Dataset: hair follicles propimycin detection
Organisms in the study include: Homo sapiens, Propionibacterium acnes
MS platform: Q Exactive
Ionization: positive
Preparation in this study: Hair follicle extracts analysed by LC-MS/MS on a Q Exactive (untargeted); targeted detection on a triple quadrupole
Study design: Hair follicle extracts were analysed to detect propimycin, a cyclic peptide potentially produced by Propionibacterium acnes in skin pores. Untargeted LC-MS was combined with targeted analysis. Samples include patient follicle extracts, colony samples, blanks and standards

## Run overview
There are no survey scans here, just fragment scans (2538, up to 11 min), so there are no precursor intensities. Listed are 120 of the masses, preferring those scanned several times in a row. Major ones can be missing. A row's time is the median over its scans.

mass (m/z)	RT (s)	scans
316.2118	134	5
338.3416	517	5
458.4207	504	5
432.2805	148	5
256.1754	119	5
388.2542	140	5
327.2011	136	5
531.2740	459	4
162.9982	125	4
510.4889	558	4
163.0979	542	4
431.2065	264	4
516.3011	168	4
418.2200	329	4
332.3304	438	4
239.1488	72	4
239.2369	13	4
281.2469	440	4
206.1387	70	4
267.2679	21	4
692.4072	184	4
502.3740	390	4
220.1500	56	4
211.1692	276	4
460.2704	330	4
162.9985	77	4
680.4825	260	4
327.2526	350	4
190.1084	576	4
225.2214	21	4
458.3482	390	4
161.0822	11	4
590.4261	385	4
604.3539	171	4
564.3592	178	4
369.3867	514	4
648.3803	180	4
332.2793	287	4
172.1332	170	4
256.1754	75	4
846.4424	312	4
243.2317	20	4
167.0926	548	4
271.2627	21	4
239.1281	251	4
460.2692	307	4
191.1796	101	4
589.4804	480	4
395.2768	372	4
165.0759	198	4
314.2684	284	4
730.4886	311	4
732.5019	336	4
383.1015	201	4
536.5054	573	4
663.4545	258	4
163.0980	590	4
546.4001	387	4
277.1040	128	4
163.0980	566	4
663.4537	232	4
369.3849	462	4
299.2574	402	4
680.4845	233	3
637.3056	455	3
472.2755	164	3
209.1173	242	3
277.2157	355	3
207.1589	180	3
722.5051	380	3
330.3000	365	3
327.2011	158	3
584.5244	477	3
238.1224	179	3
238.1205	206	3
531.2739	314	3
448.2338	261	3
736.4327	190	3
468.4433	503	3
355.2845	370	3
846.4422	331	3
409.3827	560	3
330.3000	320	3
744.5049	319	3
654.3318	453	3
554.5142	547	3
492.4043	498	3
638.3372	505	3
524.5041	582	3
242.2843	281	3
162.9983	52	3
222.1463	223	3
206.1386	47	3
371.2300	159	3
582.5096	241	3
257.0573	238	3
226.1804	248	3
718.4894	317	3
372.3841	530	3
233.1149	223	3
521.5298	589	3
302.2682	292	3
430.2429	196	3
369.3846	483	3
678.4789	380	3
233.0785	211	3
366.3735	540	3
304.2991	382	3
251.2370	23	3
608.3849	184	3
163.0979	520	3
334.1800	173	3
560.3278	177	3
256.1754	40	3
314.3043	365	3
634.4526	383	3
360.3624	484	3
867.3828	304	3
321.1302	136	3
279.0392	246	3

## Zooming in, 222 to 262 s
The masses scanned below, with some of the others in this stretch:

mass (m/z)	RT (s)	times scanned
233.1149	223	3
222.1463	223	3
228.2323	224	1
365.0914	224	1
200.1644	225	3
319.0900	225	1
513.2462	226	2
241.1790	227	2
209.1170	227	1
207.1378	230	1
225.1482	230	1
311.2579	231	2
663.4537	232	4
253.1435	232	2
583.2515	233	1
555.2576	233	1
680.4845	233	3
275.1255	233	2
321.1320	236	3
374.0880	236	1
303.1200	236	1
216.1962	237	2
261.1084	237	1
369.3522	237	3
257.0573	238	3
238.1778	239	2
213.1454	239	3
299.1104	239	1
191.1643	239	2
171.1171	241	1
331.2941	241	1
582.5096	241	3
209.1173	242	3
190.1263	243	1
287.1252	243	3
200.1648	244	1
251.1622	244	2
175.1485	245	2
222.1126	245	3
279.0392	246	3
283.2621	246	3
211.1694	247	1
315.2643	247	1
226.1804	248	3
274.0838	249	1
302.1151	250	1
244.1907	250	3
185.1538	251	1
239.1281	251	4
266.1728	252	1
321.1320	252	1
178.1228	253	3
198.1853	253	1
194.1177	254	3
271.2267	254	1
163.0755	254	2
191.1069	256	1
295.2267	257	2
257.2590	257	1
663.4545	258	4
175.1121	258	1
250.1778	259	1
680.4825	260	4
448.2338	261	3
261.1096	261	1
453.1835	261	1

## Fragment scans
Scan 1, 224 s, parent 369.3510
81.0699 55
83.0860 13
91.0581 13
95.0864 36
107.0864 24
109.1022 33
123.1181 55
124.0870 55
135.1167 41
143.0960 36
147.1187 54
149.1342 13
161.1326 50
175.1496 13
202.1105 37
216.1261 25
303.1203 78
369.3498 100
Ion formula C27H45+; adduct and structure open.

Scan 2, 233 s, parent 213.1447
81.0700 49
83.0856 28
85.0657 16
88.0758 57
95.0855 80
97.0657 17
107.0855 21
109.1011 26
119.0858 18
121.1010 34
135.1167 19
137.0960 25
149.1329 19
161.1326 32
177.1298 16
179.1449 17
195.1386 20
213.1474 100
Formula: undetermined. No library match.

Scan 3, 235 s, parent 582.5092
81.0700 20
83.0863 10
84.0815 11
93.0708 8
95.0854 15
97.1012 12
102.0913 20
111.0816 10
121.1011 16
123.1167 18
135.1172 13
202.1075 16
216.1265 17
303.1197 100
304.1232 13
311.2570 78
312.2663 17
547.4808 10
Ion formula C35H68NO5+; adduct and structure open. Estimated probability 0.99. Class: Glycerolipids.
Peaks:
81.0700 C6H9+
83.0863 C6H11+
93.0708 C7H9+
95.0854 C7H11+
97.1012 C7H13+
202.1075 C9H16NO4+
311.2570 C19H35O3+

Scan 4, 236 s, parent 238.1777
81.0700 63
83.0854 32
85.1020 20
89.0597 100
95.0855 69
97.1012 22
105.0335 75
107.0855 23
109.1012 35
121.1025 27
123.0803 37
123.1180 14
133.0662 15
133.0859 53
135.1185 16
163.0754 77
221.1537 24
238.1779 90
Likely formula C12H25NO2 ([M+Na]+, ion C12H25NNaO2+). This ion alone may not settle the call. Estimated probability 0.83.
Peaks:
81.0700 C6H9+
83.0854 C6H11+
85.1020 C6H13+
95.0855 C7H11+
97.1012 C7H13+
107.0855 C8H11+
109.1012 C8H13+
123.0803 C8H11O+
238.1779 precursor

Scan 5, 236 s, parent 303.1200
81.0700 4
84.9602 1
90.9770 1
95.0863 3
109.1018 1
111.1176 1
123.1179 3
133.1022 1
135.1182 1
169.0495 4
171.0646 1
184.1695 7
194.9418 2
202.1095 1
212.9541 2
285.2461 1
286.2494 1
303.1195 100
Best ion formula, uncertain: C15H20NaO5+.

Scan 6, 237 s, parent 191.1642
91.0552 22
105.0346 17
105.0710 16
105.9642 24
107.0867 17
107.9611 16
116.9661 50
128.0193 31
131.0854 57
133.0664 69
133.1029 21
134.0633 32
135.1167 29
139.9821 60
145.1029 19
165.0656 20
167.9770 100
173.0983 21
Formula: undetermined. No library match.

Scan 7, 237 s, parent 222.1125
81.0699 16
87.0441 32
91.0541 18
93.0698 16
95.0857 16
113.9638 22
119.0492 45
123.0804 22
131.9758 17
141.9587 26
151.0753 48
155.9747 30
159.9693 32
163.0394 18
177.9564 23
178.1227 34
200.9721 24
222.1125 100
Likely formula C12H15NO3 ([M+H]+, ion C12H16NO3+). Estimated probability 0.90.
Possible structures for C12H15NO3 [M+H]+ (probability):
Metaxalone, Cc1cc(C)cc(OCC2CN=C(O)O2)c1: 0.26
none of these: 0.74
Peaks:
81.0699 C6H9+
87.0441 C4H7O2+
91.0541 C7H7+
93.0698 C7H9+
95.0857 C7H11+
119.0492 C8H7O+
123.0804 C8H11O+ (loss of C4H5NO2)
151.0753 C9H11O2+ (loss of C3H5NO)
163.0394 C9H7O3+ (loss of C3H9N)
178.1227 C11H16NO+ (loss of CO2)
222.1125 precursor

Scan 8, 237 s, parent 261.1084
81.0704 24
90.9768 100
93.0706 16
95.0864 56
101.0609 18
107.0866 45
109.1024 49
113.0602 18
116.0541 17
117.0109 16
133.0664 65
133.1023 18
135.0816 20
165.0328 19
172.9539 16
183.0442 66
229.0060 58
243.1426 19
Low-mass fragments fit 113.0602 C6H9O2+, 95.0864 C7H11+, 81.0704 C6H9+. Formula: undetermined. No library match.

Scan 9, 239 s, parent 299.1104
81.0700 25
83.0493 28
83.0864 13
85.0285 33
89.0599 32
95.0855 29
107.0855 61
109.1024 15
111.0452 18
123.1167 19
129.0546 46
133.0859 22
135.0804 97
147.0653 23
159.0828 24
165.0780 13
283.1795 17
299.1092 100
Likely formula C12H20O7 ([M+Na]+, ion C12H20NaO7+). A better scan would help confirm this. Estimated probability 0.74.
Possible structures for C12H20O7 [M+Na]+ (probability):
3R-[3R-(3R-Hydroxybutyryloxy)-butyryloxy)buteric acid, CC(O)CC(=O)OC(C)CC(=O)OC(C)CC(=O)O: 0.35
none of these: 0.65
Peaks:
81.0700 C6H9+
83.0493 C5H7O+
83.0864 C6H11+
85.0285 C4H5O2+
89.0599 C4H9O2+
95.0855 C7H11+
107.0855 C8H11+
129.0546 C6H9O3+
133.0859 C6H13O3+
135.0804 C9H11O+
147.0653 C6H11O4+
299.1092 precursor

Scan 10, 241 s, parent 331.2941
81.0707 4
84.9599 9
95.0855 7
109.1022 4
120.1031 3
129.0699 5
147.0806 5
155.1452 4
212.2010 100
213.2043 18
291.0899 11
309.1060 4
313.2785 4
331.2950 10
Best ion formula, uncertain: C18H39N2O3+. A better scan would help confirm this. Estimated probability 0.57.
Possible structures for C18H39N2O3 [M]+ (probability):
CCCCCCCCCC(=O)NCCC[N+](C)(C)CC(O)CO: 0.27
none of these: 0.73
Peaks:
81.0707 C6H9+
95.0855 C7H11+
129.0699 C10H9+
147.0806 C10H11O+
212.2010 C13H26NO+
331.2950 precursor

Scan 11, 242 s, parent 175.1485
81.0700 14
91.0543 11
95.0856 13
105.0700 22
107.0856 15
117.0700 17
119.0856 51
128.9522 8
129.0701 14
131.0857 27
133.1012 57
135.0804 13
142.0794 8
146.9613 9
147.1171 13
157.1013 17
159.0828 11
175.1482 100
Ion formula C13H19+; adduct and structure open. A better scan would help confirm this. Estimated probability 0.95.
Peaks:
81.0700 C6H9+ (loss of C7H10)
91.0543 C7H7+ (loss of C6H12)
95.0856 C7H11+ (loss of C6H8)
105.0700 C8H9+ (loss of C5H10)
107.0856 C8H11+ (loss of C5H8)
117.0700 C9H9+ (loss of C4H10)
119.0856 C9H11+ (loss of C4H8)
131.0857 C10H11+ (loss of C3H8)
133.1012 C10H13+ (loss of C3H6)
147.1171 C11H15+ (loss of C2H4)
175.1482 precursor

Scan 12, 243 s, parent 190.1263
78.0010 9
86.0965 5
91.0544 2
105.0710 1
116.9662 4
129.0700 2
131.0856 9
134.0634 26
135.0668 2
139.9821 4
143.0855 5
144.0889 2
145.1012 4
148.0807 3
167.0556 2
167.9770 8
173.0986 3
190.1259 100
Likely formula C9H19NOS ([M+H]+, ion C9H20NOS+). Estimated probability 0.79.
Peaks:
78.0010 CH4NOS+
86.0965 C5H12N+
91.0544 C7H7+
134.0634 C5H12NOS+ (loss of C4H8)
173.0986 C9H17OS+ (loss of NH3)
190.1259 precursor

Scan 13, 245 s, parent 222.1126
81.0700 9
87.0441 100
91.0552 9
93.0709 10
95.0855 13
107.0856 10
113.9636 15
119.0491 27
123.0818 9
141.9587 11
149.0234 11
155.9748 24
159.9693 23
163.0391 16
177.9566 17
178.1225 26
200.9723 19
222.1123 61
Best ion formula, uncertain: C12H16NO3+. Estimated probability 0.63.
Peaks:
81.0700 C6H9+
87.0441 C4H7O2+
95.0855 C7H11+
107.0856 C8H11+
119.0491 C8H7O+
149.0234 C8H5O3+ (loss of C4H11N)
163.0391 C9H7O3+ (loss of C3H9N)
178.1225 C11H16NO+ (loss of CO2)
222.1123 precursor

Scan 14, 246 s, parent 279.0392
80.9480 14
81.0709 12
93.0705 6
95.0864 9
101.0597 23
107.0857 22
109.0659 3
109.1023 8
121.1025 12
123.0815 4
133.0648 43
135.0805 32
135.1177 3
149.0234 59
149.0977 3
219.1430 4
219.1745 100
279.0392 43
Formula: undetermined. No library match.

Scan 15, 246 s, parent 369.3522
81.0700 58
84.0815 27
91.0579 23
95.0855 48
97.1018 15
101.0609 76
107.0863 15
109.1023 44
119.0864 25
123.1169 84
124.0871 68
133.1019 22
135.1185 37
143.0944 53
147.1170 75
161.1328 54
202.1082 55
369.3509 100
Low-mass fragments fit 161.1328 C12H17+, 147.1170 C11H15+, 133.1019 C10H13+, 119.0864 C9H11+, 107.0863 C8H11+, 97.1018 C7H13+, 95.0855 C7H11+, 84.0815 C5H10N+, 81.0700 C6H9+. Often a marker: 84.0815 (lysine or pipecolate immonium); isomers are possible. Formula: undetermined. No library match.

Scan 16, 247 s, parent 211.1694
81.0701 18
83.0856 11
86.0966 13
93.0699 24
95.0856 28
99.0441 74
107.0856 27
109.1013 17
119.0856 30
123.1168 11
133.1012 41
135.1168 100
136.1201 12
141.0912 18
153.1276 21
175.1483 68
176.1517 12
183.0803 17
Losses from the precursor: 2 H2O to 175.1483. Low-mass fragments fit 153.1276 C10H17O+, 141.0912 C8H13O2+, 109.1013 C8H13+, 107.0856 C8H11+, 95.0856 C7H11+, 93.0699 C7H9+, 83.0856 C6H11+, 81.0701 C6H9+. Formula: undetermined. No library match.

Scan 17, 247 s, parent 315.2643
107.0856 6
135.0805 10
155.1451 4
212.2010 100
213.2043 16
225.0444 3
Tentatively 2-[3-(decanoylamino)propyl-dimethylazaniumyl]acetate, CCCCCCCCCC(=O)NCCC[N+](C)(C)CC(=O)[O-] (C17H34N2O3, [M+H]+). Estimated probability 0.53.
Possible structures for C17H34N2O3 [M+H]+ (probability):
2-[3-(decanoylamino)propyl-dimethylazaniumyl]acetate, CCCCCCCCCC(=O)NCCC[N+](C)(C)CC(=O)[O-]: 0.53
none of these: 0.47
Peaks:
107.0856 C8H11+
135.0805 C9H11O+
212.2010 C13H26NO+

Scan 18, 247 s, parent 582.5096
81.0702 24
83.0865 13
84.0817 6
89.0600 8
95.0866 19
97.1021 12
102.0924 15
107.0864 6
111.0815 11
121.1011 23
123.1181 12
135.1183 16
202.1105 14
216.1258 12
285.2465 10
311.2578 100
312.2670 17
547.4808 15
Low-mass fragments fit 107.0864 C8H11+, 97.1021 C7H13+, 89.0600 C4H9O2+, 81.0702 C6H9+. Formula: undetermined. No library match.

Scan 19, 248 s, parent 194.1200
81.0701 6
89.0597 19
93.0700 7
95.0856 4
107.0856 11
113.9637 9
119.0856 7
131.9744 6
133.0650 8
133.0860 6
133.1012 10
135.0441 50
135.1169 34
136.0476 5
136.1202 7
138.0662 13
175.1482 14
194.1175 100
Low-mass fragments fit 89.0597 C4H9O2+. Often a marker: 89.0597 (polyethylene glycol unit); isomers are possible. Formula: undetermined. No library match.

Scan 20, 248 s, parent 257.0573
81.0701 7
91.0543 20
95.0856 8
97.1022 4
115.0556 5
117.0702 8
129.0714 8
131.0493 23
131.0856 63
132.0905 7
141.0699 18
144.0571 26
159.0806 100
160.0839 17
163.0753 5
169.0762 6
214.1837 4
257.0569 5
Best ion formula, uncertain: C11H14O5P+. Estimated probability 0.61.
Peaks:
81.0701 C6H9+
91.0543 C7H7+
95.0856 C7H11+
117.0702 C9H9+
131.0493 C9H7O+
131.0856 C10H11+
141.0699 C11H9+
144.0571 C10H8O+•
159.0806 C11H11O+ (loss of H3PO4)
163.0753 C10H11O2+ (loss of CH3O3P)
257.0569 precursor

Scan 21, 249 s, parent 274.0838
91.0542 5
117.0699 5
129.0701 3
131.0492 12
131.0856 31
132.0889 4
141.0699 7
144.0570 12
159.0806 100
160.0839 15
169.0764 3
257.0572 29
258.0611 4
Best ion formula, uncertain: C11H17NO5P+. Estimated probability 0.63.
Peaks:
91.0542 C7H7+
117.0699 C9H9+
131.0492 C9H7O+
131.0856 C10H11+
141.0699 C11H9+
257.0572 C11H14O5P+ (loss of NH3)

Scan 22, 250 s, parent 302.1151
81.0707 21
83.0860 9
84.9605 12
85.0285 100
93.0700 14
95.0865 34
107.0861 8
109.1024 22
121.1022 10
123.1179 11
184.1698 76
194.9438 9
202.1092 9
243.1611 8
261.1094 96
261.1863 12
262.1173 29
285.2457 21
Low-mass fragments fit 107.0861 C8H11+, 93.0700 C7H9+, 85.0285 C4H5O2+, 83.0860 C6H11+, 81.0707 C6H9+. Formula: undetermined. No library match.

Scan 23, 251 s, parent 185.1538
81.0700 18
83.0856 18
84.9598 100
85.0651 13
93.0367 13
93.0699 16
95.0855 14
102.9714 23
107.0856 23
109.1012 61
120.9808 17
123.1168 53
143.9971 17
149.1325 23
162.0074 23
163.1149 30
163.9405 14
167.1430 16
Likely formula C11H20O2 ([M+H]+, ion C11H21O2+).

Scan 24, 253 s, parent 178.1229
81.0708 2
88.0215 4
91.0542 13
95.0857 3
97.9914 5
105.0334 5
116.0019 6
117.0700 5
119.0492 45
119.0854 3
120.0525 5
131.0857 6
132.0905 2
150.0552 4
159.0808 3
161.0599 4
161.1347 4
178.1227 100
Ion formula C11H16NO+; adduct and structure open. Estimated probability 0.94.
Peaks:
81.0708 C6H9+ (loss of C5H7NO)
91.0542 C7H7+ (loss of C4H9NO)
95.0857 C7H11+ (loss of C4H5NO)
105.0334 C7H5O+ (loss of C4H11N)
117.0700 C9H9+ (loss of C2H7NO)
119.0492 C8H7O+ (loss of C3H9N)
119.0854 C9H11+ (loss of C2H5NO)
131.0857 C10H11+ (loss of CH5NO)
178.1227 precursor

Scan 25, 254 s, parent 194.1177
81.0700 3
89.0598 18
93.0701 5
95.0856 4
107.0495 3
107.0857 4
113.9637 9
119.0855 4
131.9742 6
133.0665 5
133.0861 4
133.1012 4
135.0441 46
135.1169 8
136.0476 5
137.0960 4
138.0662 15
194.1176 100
Ion formula C11H16NO2+; adduct and structure open. Estimated probability 0.99.
Peaks:
81.0700 C6H9+
93.0701 C7H9+
95.0856 C7H11+ (loss of C4H5NO2)
107.0495 C7H7O+ (loss of C4H9NO)
107.0857 C8H11+ (loss of C3H5NO2)
119.0855 C9H11+ (loss of C2H5NO2)
133.1012 C10H13+ (loss of CH3NO2)
135.0441 C8H7O2+ (loss of C3H9N)
137.0960 C9H13O+ (loss of C2H3NO)
194.1176 precursor

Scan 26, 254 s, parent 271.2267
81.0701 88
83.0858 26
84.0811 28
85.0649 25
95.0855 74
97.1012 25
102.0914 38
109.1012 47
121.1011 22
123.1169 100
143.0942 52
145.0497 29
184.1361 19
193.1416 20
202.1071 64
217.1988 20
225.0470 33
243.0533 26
Low-mass fragments fit 109.1012 C8H13+, 97.1012 C7H13+, 95.0855 C7H11+, 85.0649 C5H9O+, 83.0858 C6H11+, 81.0701 C6H9+. Formula: undetermined. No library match.

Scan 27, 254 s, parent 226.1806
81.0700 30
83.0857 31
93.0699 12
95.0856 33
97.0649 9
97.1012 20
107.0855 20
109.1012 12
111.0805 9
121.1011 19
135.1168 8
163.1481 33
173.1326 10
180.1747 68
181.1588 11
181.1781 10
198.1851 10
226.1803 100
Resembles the [M+H-H2O]+ spectrum of Brassylic acid (O=C(O)CCCCCCCCCCCC(=O)O, m/z 227.1642); the precursor differs by +HN -O. Ion formula C13H24NO2+. Most simply O replaced by NH (such as acid to amide), position undetermined. The scaffold is a hypothesis.
Peaks:
81.0700 C6H9+
83.0857 C6H11+
93.0699 C7H9+
95.0856 C7H11+
97.0649 C6H9O+
97.1012 C7H13+
107.0855 C8H11+
109.1012 C8H13+
111.0805 C7H11O+
163.1481 C12H19+ (loss of CH5NO2)
173.1326 C13H17+ (loss of 2 H2O + NH3)
180.1747 C12H22N+ (loss of CH2O2)
181.1588 C12H21O+ (loss of CH3NO)
226.1803 precursor

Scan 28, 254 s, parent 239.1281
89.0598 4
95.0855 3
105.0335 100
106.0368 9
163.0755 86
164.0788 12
Likely formula C13H18O4 ([M+H]+, ion C13H19O4+). Estimated probability 0.96. Class: Benzene and substituted derivatives.
Peaks:
105.0335 C7H5O+
163.0755 C10H11O2+ (loss of C3H8O2)

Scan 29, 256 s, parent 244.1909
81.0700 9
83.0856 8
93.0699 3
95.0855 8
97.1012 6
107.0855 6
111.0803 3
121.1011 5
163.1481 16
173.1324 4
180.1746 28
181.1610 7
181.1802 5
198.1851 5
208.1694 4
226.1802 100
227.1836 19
Likely formula C13H25NO3 ([M+H]+, ion C13H26NO3+). Estimated probability 0.97. Class: Fatty Acyls.
Possible structures for C13H25NO3 [M+H]+ (probability):
13-amino-13-oxotridecanoic acid, NC(=O)CCCCCCCCCCCC(=O)O (in silico): 0.21
none of these: 0.79
Peaks:
81.0700 C6H9+
83.0856 C6H11+
95.0855 C7H11+
97.1012 C7H13+
107.0855 C8H11+
163.1481 C12H19+
173.1324 C13H17+
180.1746 C12H22N+ (loss of CH2O2 + H2O)
198.1851 C12H24NO+ (loss of CH2O2)
208.1694 C13H22NO+ (loss of 2 H2O)
226.1802 C13H24NO2+ (loss of H2O)

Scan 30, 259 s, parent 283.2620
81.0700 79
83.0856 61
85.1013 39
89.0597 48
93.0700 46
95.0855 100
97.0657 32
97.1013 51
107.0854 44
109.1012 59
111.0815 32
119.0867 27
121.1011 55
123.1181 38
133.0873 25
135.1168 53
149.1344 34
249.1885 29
Ion formula C18H35O2+; adduct and structure open. Estimated probability 1.00.
Peaks:
81.0700 C6H9+
83.0856 C6H11+
85.1013 C6H13+
93.0700 C7H9+
95.0855 C7H11+
97.0657 C6H9O+
97.1013 C7H13+
107.0854 C8H11+
109.1012 C8H13+

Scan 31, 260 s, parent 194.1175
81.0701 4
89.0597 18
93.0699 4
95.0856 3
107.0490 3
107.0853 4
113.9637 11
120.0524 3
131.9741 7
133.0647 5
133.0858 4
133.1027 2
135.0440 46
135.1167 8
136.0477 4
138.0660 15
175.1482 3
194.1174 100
Ion formula C11H16NO2+; adduct and structure open. Estimated probability 0.99.
Peaks:
81.0701 C6H9+
93.0699 C7H9+
95.0856 C7H11+ (loss of C4H5NO2)
107.0490 C7H7O+ (loss of C4H9NO)
107.0853 C8H11+ (loss of C3H5NO2)
133.0647 C9H9O+ (loss of C2H7NO)
135.0440 C8H7O2+ (loss of C3H9N)
194.1174 precursor

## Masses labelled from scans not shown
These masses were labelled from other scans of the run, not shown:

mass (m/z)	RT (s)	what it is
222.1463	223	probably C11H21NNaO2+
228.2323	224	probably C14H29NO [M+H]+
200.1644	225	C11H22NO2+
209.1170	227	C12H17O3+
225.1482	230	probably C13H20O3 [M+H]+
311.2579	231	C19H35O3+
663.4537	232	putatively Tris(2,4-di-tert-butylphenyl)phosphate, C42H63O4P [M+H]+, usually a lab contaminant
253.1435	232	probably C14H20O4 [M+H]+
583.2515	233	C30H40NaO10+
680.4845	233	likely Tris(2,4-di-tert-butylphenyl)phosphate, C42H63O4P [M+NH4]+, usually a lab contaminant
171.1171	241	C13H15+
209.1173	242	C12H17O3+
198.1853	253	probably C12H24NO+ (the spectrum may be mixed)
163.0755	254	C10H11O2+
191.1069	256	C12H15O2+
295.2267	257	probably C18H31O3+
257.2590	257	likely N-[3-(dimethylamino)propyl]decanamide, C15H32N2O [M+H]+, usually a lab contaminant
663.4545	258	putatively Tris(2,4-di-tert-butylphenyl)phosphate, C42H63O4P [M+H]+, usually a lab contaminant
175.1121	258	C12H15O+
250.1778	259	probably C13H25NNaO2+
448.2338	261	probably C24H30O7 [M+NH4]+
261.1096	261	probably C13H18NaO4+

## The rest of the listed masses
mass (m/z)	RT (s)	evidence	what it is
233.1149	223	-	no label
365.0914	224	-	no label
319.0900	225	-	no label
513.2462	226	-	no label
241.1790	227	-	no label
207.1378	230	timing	probably [M+H-H2O]+ of the molecule that gives 225.1482 (C13H20O3)
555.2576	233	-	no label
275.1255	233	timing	probably [M+Na]+ of the molecule that gives 253.1435 (C14H20O4)
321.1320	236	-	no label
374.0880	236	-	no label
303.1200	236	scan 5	tentatively C15H20NaO5+
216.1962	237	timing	probably [M+H]+ of the molecule that gives 238.1778 (C12H25NO2)
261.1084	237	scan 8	no label
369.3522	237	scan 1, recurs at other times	probably C27H45+ (perhaps background, or a peak's tail)
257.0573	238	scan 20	tentatively C11H14O5P+
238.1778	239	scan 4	probably C12H25NO2 [M+Na]+
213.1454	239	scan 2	no label
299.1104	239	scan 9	probably C12H20O7 [M+Na]+
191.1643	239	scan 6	no label
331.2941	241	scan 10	tentatively C18H39N2O3+
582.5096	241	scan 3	C35H68NO5+
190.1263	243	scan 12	probably C9H19NOS [M+H]+
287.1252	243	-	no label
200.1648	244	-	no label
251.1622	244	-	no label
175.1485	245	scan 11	probably C13H19+
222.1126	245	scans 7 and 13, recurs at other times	probably C12H15NO3 [M+H]+ (perhaps background, or a peak's tail)
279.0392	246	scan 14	no label
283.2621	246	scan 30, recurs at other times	C18H35O2+ (perhaps background, or a peak's tail)
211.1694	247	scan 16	no label
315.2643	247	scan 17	tentatively 2-[3-(decanoylamino)propyl-dimethylazaniumyl]acetate, C17H34N2O3 [M+H]+, usually a lab contaminant
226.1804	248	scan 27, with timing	probably [M+H-H2O]+ of the molecule that gives 244.1907 (C13H25NO3)
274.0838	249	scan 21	tentatively C11H17NO5P+
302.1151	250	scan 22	no label
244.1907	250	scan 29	probably C13H25NO3 [M+H]+
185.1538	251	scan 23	probably C11H20O2 [M+H]+
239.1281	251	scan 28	probably C13H18O4 [M+H]+
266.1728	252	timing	probably [M+Na]+ of the molecule that gives 244.1907 (C13H25NO3)
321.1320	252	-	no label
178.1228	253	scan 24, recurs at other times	C11H16NO+ (perhaps background, or a peak's tail)
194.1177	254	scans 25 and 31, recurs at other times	C11H16NO2+ (perhaps background, or a peak's tail)
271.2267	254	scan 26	no label
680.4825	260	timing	probably [M+NH4]+ of the molecule that gives 663.4545 (putatively Tris(2,4-di-tert-butylphenyl)phosphate), usually a lab contaminant
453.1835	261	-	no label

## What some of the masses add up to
- At 230 s, 2 masses probably come from one molecule, C13H20O3: 225.1482 [M+H]+ and 207.1378 [M+H-H2O]+.
- At 232 s, 2 masses probably come from one molecule, C14H20O4: 253.1435 [M+H]+ and 275.1255 [M+Na]+.
- At 239 s, 2 masses probably come from one molecule, C12H25NO2: 238.1778 [M+Na]+ and 216.1962 [M+H]+.
- At 250 s, 3 masses probably come from one molecule, C13H25NO3: 244.1907 [M+H]+, 266.1728 [M+Na]+ and 226.1804 [M+H-H2O]+.
- At 258 s, 2 masses probably come from one molecule, putatively Tris(2,4-di-tert-butylphenyl)phosphate (C42H63O4P), usually a lab contaminant: 663.4545 [M+H]+ and 680.4825 [M+NH4]+.